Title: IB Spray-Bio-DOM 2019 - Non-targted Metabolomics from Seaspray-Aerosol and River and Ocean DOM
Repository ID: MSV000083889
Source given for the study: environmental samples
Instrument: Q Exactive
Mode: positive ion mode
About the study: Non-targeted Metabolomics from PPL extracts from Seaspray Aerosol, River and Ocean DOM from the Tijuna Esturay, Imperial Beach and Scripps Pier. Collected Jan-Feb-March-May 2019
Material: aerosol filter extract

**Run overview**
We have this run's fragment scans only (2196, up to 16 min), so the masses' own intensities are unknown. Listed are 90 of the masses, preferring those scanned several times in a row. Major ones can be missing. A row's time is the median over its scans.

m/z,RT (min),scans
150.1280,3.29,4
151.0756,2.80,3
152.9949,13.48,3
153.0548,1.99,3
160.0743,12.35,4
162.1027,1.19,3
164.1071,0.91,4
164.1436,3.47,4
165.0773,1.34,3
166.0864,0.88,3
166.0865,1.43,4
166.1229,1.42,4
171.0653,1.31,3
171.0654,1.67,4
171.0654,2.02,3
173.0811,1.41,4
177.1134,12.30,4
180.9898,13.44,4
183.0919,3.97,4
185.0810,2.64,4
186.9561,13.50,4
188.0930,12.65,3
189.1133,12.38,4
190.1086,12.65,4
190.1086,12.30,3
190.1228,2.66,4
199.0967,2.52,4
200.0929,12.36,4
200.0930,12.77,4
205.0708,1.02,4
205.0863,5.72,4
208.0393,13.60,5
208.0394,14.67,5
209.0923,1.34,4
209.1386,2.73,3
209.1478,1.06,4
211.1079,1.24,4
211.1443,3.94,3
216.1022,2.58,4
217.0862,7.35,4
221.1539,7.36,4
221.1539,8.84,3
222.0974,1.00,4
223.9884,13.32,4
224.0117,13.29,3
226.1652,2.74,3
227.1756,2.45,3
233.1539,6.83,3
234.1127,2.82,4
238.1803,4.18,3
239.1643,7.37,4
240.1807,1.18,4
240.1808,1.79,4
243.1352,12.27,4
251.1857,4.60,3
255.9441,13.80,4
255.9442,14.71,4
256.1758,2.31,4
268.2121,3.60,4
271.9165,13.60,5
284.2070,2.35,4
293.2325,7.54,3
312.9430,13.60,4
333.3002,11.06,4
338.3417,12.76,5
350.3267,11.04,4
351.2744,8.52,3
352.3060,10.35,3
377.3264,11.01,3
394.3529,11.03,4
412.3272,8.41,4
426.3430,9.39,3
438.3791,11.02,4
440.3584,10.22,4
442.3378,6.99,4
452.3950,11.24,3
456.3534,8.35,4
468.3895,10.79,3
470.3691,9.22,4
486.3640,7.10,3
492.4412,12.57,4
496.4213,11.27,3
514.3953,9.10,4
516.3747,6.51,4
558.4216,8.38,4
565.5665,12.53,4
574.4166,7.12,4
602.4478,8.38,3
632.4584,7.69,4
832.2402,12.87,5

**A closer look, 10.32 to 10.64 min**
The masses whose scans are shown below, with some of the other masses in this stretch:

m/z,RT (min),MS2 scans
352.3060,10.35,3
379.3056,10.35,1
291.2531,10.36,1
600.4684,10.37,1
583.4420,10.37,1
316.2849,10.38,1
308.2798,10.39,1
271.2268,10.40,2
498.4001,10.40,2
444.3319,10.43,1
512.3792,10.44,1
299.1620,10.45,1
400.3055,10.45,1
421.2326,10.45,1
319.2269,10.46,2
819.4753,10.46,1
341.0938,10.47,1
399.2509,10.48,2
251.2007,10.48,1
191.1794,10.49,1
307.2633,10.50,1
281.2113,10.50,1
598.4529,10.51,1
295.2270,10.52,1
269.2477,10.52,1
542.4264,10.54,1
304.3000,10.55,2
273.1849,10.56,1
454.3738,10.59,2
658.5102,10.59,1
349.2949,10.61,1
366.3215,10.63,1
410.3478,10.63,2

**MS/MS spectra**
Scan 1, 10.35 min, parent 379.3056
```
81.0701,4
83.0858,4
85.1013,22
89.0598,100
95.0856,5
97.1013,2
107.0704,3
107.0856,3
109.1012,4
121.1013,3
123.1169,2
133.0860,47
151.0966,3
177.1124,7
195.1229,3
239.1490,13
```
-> Tentatively 2-[2-[2-[2-(2-decoxyethoxy)ethoxy]ethoxy]ethoxy]ethanol, CCCCCCCCCCOCCOCCOCCOCCOCCO or a related isomer (C20H42O6, [M+H]+). Likely class: Organooxygen compounds.
Fragment ions:
- 85.1013 = C6H13+
- 89.0598 = C4H9O2+
- 95.0856 = C7H11+
- 109.1012 = C8H13+
- 133.0860 = C6H13O3+
- 177.1124 = C8H17O4+
- 239.1490 = C10H23O6+

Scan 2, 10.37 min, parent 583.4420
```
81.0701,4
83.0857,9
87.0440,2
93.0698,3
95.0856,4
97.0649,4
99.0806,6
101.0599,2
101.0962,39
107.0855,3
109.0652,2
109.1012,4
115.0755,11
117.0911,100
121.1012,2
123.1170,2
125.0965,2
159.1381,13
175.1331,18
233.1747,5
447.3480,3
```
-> Ion formula C30H63O10+; adduct and structure open. Likely class: Organooxygen compounds.
Fragment ions:
- 83.0857 = C6H11+
- 99.0806 = C6H11O+
- 101.0962 = C6H13O+
- 115.0755 = C6H11O2+
- 117.0911 = C6H13O2+
- 159.1381 = C9H19O2+
- 175.1331 = C9H19O3+
- 233.1747 = C12H25O4+

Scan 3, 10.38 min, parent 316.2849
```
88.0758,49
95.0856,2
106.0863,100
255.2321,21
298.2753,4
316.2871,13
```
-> Likely N,N-bis(2-hydroxyethyl)tetradecanamide, CCCCCCCCCCCCCC(=O)N(CCO)CCO or a close isomer (C18H37NO3, [M+H]+). Likely class: Fatty Acyls.
Fragment ions:
- 88.0758 = C4H10NO+
- 106.0863 = C4H12NO2+
- 255.2321 = C16H31O2+ (C2H7NO lost)
- 316.2871 = precursor

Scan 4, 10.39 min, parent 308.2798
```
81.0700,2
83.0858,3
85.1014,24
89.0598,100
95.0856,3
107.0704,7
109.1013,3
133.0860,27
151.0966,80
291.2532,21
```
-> Tentatively 2-[2-(2-decoxyethoxy)ethoxy]ethanol, CCCCCCCCCCOCCOCCOCCO or a related isomer (C16H34O4, [M+NH4]+).
Fragment ions:
- 85.1014 = C6H13+
- 107.0704 = C4H11O3+
- 151.0966 = C6H15O4+
- 291.2532 = C16H35O4+ (NH3 lost)

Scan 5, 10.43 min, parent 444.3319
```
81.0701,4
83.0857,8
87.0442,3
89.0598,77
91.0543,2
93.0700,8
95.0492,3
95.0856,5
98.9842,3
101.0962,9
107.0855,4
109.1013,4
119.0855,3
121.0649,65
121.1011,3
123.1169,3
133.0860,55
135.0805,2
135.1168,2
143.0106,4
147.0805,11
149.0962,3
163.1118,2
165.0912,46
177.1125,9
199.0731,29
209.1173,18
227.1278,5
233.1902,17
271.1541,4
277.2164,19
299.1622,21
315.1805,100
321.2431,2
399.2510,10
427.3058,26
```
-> Tentatively CC(C)(C)CC(C)(C)c1ccc(OCCOCCOCCOCCOCCO)cc1 or a related isomer (C24H42O6, [M+NH4]+). Likely class: Benzene and substituted derivatives.
Candidates for C24H42O6 [M+NH4]+, with the chance of each:
- CC(C)(C)CC(C)(C)c1ccc(OCCOCCOCCOCCOCCO)cc1 (0.35)
- not listed (0.65)
Fragment ions:
- 83.0857 = C6H11+
- 93.0700 = C7H9+
- 95.0856 = C7H11+
- 101.0962 = C6H13O+
- 121.0649 = C8H9O+
- 147.0805 = C10H11O+
- 165.0912 = C10H13O2+
- 209.1173 = C12H17O3+
- 227.1278 = C12H19O4+
- 233.1902 = C16H25O+
- 315.1805 = C16H27O6+
- 427.3058 = C24H43O6+ (NH3 lost)

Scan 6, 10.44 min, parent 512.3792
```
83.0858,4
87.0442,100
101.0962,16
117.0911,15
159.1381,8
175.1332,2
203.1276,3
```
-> Tentatively CCCCCCCCCCOCCOCCOCCOCCOCCOCCOCC(=O)OC or a related isomer (C25H50O9, [M+NH4]+). Likely class: Carboxylic acids and derivatives. This scan alone may not settle the call.
Fragment ions:
- 83.0858 = C6H11+
- 87.0442 = C4H7O2+
- 101.0962 = C6H13O+
- 117.0911 = C6H13O2+
- 159.1381 = C9H19O2+

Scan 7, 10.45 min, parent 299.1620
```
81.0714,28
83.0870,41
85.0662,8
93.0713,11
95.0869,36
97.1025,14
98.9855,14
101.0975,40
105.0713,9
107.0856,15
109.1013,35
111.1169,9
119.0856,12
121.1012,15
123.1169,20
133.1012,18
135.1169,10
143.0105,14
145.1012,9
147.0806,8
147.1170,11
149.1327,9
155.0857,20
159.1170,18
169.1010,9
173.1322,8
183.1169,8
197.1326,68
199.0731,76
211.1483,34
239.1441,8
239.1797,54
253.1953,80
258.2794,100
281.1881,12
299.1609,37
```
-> Ion formula C12H28O6P+; adduct and structure open. This scan alone may not settle the call.

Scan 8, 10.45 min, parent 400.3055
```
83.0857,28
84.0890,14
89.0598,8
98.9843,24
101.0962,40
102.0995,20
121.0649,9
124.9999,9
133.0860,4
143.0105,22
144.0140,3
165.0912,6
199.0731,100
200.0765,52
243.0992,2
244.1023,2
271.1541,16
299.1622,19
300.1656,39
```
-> C22H42NO5+; most likely C22H38O5 as [M+NH4]+. No structure assigned. Some main peaks are unassigned, so the spectrum may be mixed.

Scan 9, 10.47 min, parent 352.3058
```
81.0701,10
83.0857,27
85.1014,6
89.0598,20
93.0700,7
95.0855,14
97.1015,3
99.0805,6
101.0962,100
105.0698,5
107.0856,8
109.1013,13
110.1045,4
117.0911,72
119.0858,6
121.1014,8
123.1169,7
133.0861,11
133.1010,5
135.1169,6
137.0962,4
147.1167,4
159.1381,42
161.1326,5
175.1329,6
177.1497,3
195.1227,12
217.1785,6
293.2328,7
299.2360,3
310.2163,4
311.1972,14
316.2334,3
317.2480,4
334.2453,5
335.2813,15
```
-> Fragments with one fitting formula: 135.1169 C10H15+, 133.1010 C10H13+, 133.0861 C6H13O3+, 123.1169 C9H15+, 121.1014 C9H13+, 119.0858 C9H11+, 117.0911 C6H13O2+, 109.1013 C8H13+, 107.0856 C8H11+, 101.0962 C6H13O+, 99.0805 C6H11O+, 95.0855 C7H11+, 93.0700 C7H9+, 89.0598 C4H9O2+, 85.1014 C6H13+, 83.0857 C6H11+, 81.0701 C6H9+. Commonly read as 89.0598 (polyethylene glycol unit), though other structures fit. No confident formula. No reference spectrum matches.

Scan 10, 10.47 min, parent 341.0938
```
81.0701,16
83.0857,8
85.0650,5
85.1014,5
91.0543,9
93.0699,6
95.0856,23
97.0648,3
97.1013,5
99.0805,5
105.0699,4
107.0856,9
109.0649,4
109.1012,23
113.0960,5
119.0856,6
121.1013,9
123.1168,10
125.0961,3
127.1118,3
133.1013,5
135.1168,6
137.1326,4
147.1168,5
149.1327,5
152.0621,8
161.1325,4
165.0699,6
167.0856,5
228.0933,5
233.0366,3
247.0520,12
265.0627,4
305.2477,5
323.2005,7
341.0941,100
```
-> Formula candidates: C19H18O4P+ 0.75. If right, neutral C19H17O4P, [M+H]+. If C19H18O4P+: fragments: 265.0627 C13H14O4P+, 247.0520 C13H12O3P+, 233.0366 C12H10O3P+, 167.0856 C13H11+, 165.0699 C13H9+, 133.1013 C10H13+, 121.1013 C9H13+, 119.0856 C9H11+, 109.0649 C7H9O+, 107.0856 C8H11+, 105.0699 C8H9+, 99.0805 C6H11O+, 97.0648 C6H9O+, 95.0856 C7H11+, 93.0699 C7H9+, 91.0543 C7H7+, 85.0650 C5H9O+, 83.0857 C6H11+, 81.0701 C6H9+. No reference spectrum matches.

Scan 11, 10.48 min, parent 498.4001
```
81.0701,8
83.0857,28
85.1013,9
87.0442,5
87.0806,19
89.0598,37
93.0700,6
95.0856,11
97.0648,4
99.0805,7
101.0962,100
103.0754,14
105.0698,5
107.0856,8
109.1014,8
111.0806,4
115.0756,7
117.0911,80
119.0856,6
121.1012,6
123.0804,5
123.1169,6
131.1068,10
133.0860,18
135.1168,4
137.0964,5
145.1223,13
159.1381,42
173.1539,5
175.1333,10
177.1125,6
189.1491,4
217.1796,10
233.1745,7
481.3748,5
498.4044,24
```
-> C25H56NO8+; most likely C25H52O8 as [M+NH4]+. No structure assigned. This scan alone may not settle the call.
Candidates for C25H52O8 [M+NH4]+, with the chance of each:
- CCCCCCCCOCCOCCOCCOCCOCCOCCOCCOC(C)C (0.29)
- not listed (0.71)
Fragment ions:
- 81.0701 = C6H9+
- 83.0857 = C6H11+
- 85.1013 = C6H13+
- 87.0442 = C4H7O2+
- 87.0806 = C5H11O+
- 89.0598 = C4H9O2+
- 93.0700 = C7H9+
- 95.0856 = C7H11+
- 97.0648 = C6H9O+
- 99.0805 = C6H11O+
- 101.0962 = C6H13O+
- 103.0754 = C5H11O2+
- 105.0698 = C8H9+
- 107.0856 = C8H11+
- 109.1014 = C8H13+
- 111.0806 = C7H11O+
- 115.0756 = C6H11O2+
- 117.0911 = C6H13O2+
- 119.0856 = C9H11+
- 121.1012 = C9H13+
- 123.0804 = C8H11O+
- 123.1169 = C9H15+
- 131.1068 = C7H15O2+
- 133.0860 = C6H13O3+
- 135.1168 = C10H15+
- 137.0964 = C9H13O+
- 145.1223 = C8H17O2+
- 159.1381 = C9H19O2+
- 173.1539 = C10H21O2+
- 175.1333 = C9H19O3+
- 177.1125 = C8H17O4+
- 189.1491 = C10H21O3+
- 217.1796 = C12H25O3+
- 233.1745 = C12H25O4+
- 481.3748 = C25H53O8+ (NH3 lost)
- 498.4044 = precursor

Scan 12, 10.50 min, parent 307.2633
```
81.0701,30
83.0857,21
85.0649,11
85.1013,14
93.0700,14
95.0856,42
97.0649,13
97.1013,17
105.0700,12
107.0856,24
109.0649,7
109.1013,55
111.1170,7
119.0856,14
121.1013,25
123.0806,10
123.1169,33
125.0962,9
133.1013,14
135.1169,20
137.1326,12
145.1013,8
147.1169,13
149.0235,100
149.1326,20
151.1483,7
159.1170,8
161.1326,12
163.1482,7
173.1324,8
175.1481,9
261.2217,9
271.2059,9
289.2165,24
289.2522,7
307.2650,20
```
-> Ion formula C20H35O2+; adduct and structure open.
Fragment ions:
- 81.0701 = C6H9+
- 83.0857 = C6H11+
- 85.0649 = C5H9O+
- 85.1013 = C6H13+
- 93.0700 = C7H9+
- 95.0856 = C7H11+
- 97.0649 = C6H9O+
- 97.1013 = C7H13+
- 105.0700 = C8H9+
- 107.0856 = C8H11+
- 109.0649 = C7H9O+
- 109.1013 = C8H13+
- 111.1170 = C8H15+
- 119.0856 = C9H11+
- 121.1013 = C9H13+
- 123.0806 = C8H11O+
- 123.1169 = C9H15+
- 125.0962 = C8H13O+
- 133.1013 = C10H13+
- 135.1169 = C10H15+
- 137.1326 = C10H17+
- 145.1013 = C11H13+
- 147.1169 = C11H15+
- 149.1326 = C11H17+
- 151.1483 = C11H19+
- 159.1170 = C12H15+
- 161.1326 = C12H17+
- 163.1482 = C12H19+
- 175.1481 = C13H19+
- 261.2217 = C18H29O+ (C2H6O lost)
- 289.2522 = C20H33O+ (H2O lost)
- 307.2650 = precursor

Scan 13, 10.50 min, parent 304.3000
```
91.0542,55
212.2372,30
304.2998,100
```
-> [M]+ of C21H38N: Benzododecinium, CCCCCCCCCCCC[N+](C)(C)Cc1ccccc1, or an isomer much like it. Likely class: Benzene and substituted derivatives.
Fragment ions:
- 91.0542 = C7H7+
- 212.2372 = C14H30N+ (C7H8 lost)
- 304.2998 = precursor

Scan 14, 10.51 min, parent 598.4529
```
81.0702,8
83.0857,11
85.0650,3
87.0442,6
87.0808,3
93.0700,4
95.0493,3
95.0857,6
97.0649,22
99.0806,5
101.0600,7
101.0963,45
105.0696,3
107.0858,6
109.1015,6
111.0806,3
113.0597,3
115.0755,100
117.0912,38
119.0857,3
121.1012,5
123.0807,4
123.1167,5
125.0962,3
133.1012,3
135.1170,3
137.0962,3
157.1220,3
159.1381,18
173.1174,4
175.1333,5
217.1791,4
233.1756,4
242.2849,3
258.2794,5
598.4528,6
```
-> Ion formula probably C30H64NO10+.
Fragment ions:
- 81.0702 = C6H9+
- 83.0857 = C6H11+
- 87.0442 = C4H7O2+
- 95.0857 = C7H11+
- 97.0649 = C6H9O+
- 99.0806 = C6H11O+
- 101.0600 = C5H9O2+
- 101.0963 = C6H13O+
- 107.0858 = C8H11+
- 109.1015 = C8H13+
- 115.0755 = C6H11O2+
- 117.0912 = C6H13O2+
- 121.1012 = C9H13+
- 123.1167 = C9H15+
- 159.1381 = C9H19O2+
- 173.1174 = C9H17O3+
- 175.1333 = C9H19O3+
- 217.1791 = C12H25O3+
- 233.1756 = C12H25O4+
- 258.2794 = C16H36NO+
- 598.4528 = precursor

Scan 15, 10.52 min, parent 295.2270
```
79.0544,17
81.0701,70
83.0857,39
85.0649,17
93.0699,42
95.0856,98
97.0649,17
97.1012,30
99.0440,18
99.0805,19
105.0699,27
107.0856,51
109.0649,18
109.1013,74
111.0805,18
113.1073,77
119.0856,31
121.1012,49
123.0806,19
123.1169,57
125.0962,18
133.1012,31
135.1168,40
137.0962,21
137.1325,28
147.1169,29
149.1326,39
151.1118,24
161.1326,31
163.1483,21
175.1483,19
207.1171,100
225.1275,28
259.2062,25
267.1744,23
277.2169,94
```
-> Ion formula C18H31O3+; adduct and structure open.
Fragment ions:
- 79.0544 = C6H7+
- 81.0701 = C6H9+
- 83.0857 = C6H11+
- 85.0649 = C5H9O+
- 93.0699 = C7H9+
- 95.0856 = C7H11+
- 97.0649 = C6H9O+
- 97.1012 = C7H13+
- 99.0440 = C5H7O2+
- 99.0805 = C6H11O+
- 105.0699 = C8H9+
- 107.0856 = C8H11+
- 109.0649 = C7H9O+
- 109.1013 = C8H13+
- 111.0805 = C7H11O+
- 119.0856 = C9H11+
- 121.1012 = C9H13+
- 123.0806 = C8H11O+
- 123.1169 = C9H15+
- 125.0962 = C8H13O+
- 133.1012 = C10H13+
- 135.1168 = C10H15+
- 137.0962 = C9H13O+
- 137.1325 = C10H17+
- 147.1169 = C11H15+
- 149.1326 = C11H17+
- 151.1118 = C10H15O+
- 161.1326 = C12H17+
- 163.1483 = C12H19+
- 175.1483 = C13H19+
- 259.2062 = C18H27O+ (2 H2O lost)
- 277.2169 = C18H29O2+ (H2O lost)

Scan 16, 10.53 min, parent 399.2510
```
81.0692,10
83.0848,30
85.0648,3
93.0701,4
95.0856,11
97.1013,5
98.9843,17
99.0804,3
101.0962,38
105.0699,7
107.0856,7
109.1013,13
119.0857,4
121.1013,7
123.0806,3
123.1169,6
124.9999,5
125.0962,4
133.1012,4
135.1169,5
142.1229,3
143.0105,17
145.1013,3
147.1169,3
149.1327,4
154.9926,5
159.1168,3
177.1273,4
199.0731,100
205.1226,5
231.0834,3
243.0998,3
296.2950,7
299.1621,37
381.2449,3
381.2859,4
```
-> [M+H]+ of C18H39O7P, probably Tri(butoxyethyl)phosphate, CCCCOCCOP(=O)(OCCOCCCC)OCCOCCCC.
Candidates for C18H39O7P [M+H]+, with the chance of each:
- Tri(butoxyethyl)phosphate, CCCCOCCOP(=O)(OCCOCCCC)OCCOCCCC (0.88)
- not listed (0.12)
Fragment ions:
- 81.0692 = C6H9+
- 83.0848 = C6H11+
- 93.0701 = C7H9+
- 95.0856 = C7H11+
- 97.1013 = C7H13+
- 98.9843 = H4O4P+
- 101.0962 = C6H13O+ from *CCOCCCC
- 105.0699 = C8H9+
- 107.0856 = C8H11+
- 109.1013 = C8H13+
- 121.1013 = C9H13+
- 123.1169 = C9H15+
- 124.9999 = C2H6O4P+
- 125.0962 = C8H13O+
- 133.1012 = C10H13+
- 135.1169 = C10H15+
- 143.0105 = C2H8O5P+
- 149.1327 = C11H17+
- 177.1273 = C12H17O+
- 199.0731 = C6H16O5P+
- 205.1226 = C13H17O2+
- 299.1621 = C12H28O6P+ from *OP(=O)(OCCOCCCC)OCCOCCCC

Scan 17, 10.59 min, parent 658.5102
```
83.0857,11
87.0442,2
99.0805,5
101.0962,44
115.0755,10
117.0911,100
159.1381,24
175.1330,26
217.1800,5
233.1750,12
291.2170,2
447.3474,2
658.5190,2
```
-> C33H72NO11+; most likely C33H68O11 as [M+NH4]+. No structure assigned.
Candidates for C33H68O11 [M+NH4]+, with the chance of each:
- CCCOC(C)COC(C)COC(C)COC(C)COC(C)COC(C)COC(C)COC(C)COC(C)COC(C)CO (0.16)
- CC(O)COC(C)COC(C)COC(C)COC(C)COC(C)COC(C)COC(C)COC(C)COC(C)COC(C)C (in silico) (0.12)
- not listed (0.72)
Fragment ions:
- 83.0857 = C6H11+
- 99.0805 = C6H11O+
- 101.0962 = C6H13O+
- 115.0755 = C6H11O2+
- 117.0911 = C6H13O2+
- 159.1381 = C9H19O2+
- 175.1330 = C9H19O3+
- 217.1800 = C12H25O3+
- 233.1750 = C12H25O4+

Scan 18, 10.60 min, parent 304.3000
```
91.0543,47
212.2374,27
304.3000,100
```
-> [M]+ of C21H38N: Benzododecinium, CCCCCCCCCCCC[N+](C)(C)Cc1ccccc1, or an isomer much like it.
Fragment ions:
- 91.0543 = C7H7+
- 212.2374 = C14H30N+ (C7H8 lost)
- 304.3000 = precursor

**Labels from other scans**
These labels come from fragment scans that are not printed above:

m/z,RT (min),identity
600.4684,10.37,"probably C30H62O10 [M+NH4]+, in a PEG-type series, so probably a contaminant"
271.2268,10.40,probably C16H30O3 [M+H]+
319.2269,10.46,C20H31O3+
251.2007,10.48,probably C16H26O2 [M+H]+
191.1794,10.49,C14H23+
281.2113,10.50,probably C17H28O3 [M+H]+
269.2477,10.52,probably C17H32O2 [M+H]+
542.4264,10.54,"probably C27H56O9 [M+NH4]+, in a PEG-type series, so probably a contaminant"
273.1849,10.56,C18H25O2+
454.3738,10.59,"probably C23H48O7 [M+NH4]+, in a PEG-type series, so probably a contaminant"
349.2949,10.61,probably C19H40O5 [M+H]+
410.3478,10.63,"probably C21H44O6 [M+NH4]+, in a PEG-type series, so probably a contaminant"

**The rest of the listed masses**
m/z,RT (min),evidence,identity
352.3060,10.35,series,"likely a PEG-type polymer or detergent, in a series with steps of C2H4O"
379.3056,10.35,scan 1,"tentatively 2-[2-[2-[2-(2-decoxyethoxy)ethoxy]ethoxy]ethoxy]ethanol or an isomer, C20H42O6 [M+H]+, usually a lab contaminant"
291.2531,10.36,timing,"probably [M+H]+ of the molecule that gives 308.2798 (tentatively 2-[2-(2-decoxyethoxy)ethoxy]ethanol or an isomer), usually a lab contaminant"
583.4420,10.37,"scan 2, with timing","probably [M+H]+ of the molecule that gives 600.4684 (C30H62O10), in a PEG-type series, so probably a contaminant"
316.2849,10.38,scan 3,"likely N,N-bis(2-hydroxyethyl)tetradecanamide or an isomer, C18H37NO3 [M+H]+, usually a lab contaminant"
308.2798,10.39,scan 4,"tentatively 2-[2-(2-decoxyethoxy)ethoxy]ethanol or an isomer, C16H34O4 [M+NH4]+, usually a lab contaminant"
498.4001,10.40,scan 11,"probably C25H52O8 [M+NH4]+, in a PEG-type series, so probably a contaminant"
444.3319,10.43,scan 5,"tentatively CC(C)(C)CC(C)(C)c1ccc(OCCOCCOCCOCCOCCO)cc1 or an isomer, C24H42O6 [M+NH4]+, usually a lab contaminant"
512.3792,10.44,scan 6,"tentatively CCCCCCCCCCOCCOCCOCCOCCOCCOCCOCC(=O)OC or an isomer, C25H50O9 [M+NH4]+, usually a lab contaminant"
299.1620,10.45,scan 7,probably C12H28O6P+
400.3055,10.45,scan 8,probably C22H38O5 [M+NH4]+ (the spectrum may be mixed)
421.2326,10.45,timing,"probably [M+Na]+ of the molecule that gives 399.2509 (likely Tri(butoxyethyl)phosphate), usually a lab contaminant"
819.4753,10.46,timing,"probably [2M+Na]+ of the molecule that gives 399.2509 (likely Tri(butoxyethyl)phosphate), usually a lab contaminant"
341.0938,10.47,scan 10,unlabelled
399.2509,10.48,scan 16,"likely Tri(butoxyethyl)phosphate, C18H39O7P [M+H]+, usually a lab contaminant"
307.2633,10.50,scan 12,C20H35O2+
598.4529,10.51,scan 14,tentatively C30H64NO10+
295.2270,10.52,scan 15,C18H31O3+
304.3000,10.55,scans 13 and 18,"Benzododecinium or an isomer, C21H38N [M]+, usually a lab contaminant"
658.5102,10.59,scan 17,"probably C33H68O11 [M+NH4]+, in a PEG-type series, so probably a contaminant"
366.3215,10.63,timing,probably [M+NH4]+ of the molecule that gives 349.2949 (C19H40O5)

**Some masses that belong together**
- At 10.37 min, 2 masses probably come from one molecule, C30H62O10, in a PEG-type series, so probably a contaminant: 600.4684 [M+NH4]+ and 583.4420 [M+H]+.
- At 10.39 min, 2 masses probably come from one molecule, tentatively 2-[2-(2-decoxyethoxy)ethoxy]ethanol or an isomer (C16H34O4), usually a lab contaminant: 308.2798 [M+NH4]+ and 291.2531 [M+H]+.
- At 10.48 min, 3 masses probably come from one molecule, likely Tri(butoxyethyl)phosphate (C18H39O7P), usually a lab contaminant: 399.2509 [M+H]+, 421.2326 [M+Na]+ and 819.4753 [2M+Na]+.
- At 10.61 min, 2 masses probably come from one molecule, C19H40O5: 349.2949 [M+H]+ and 366.3215 [M+NH4]+.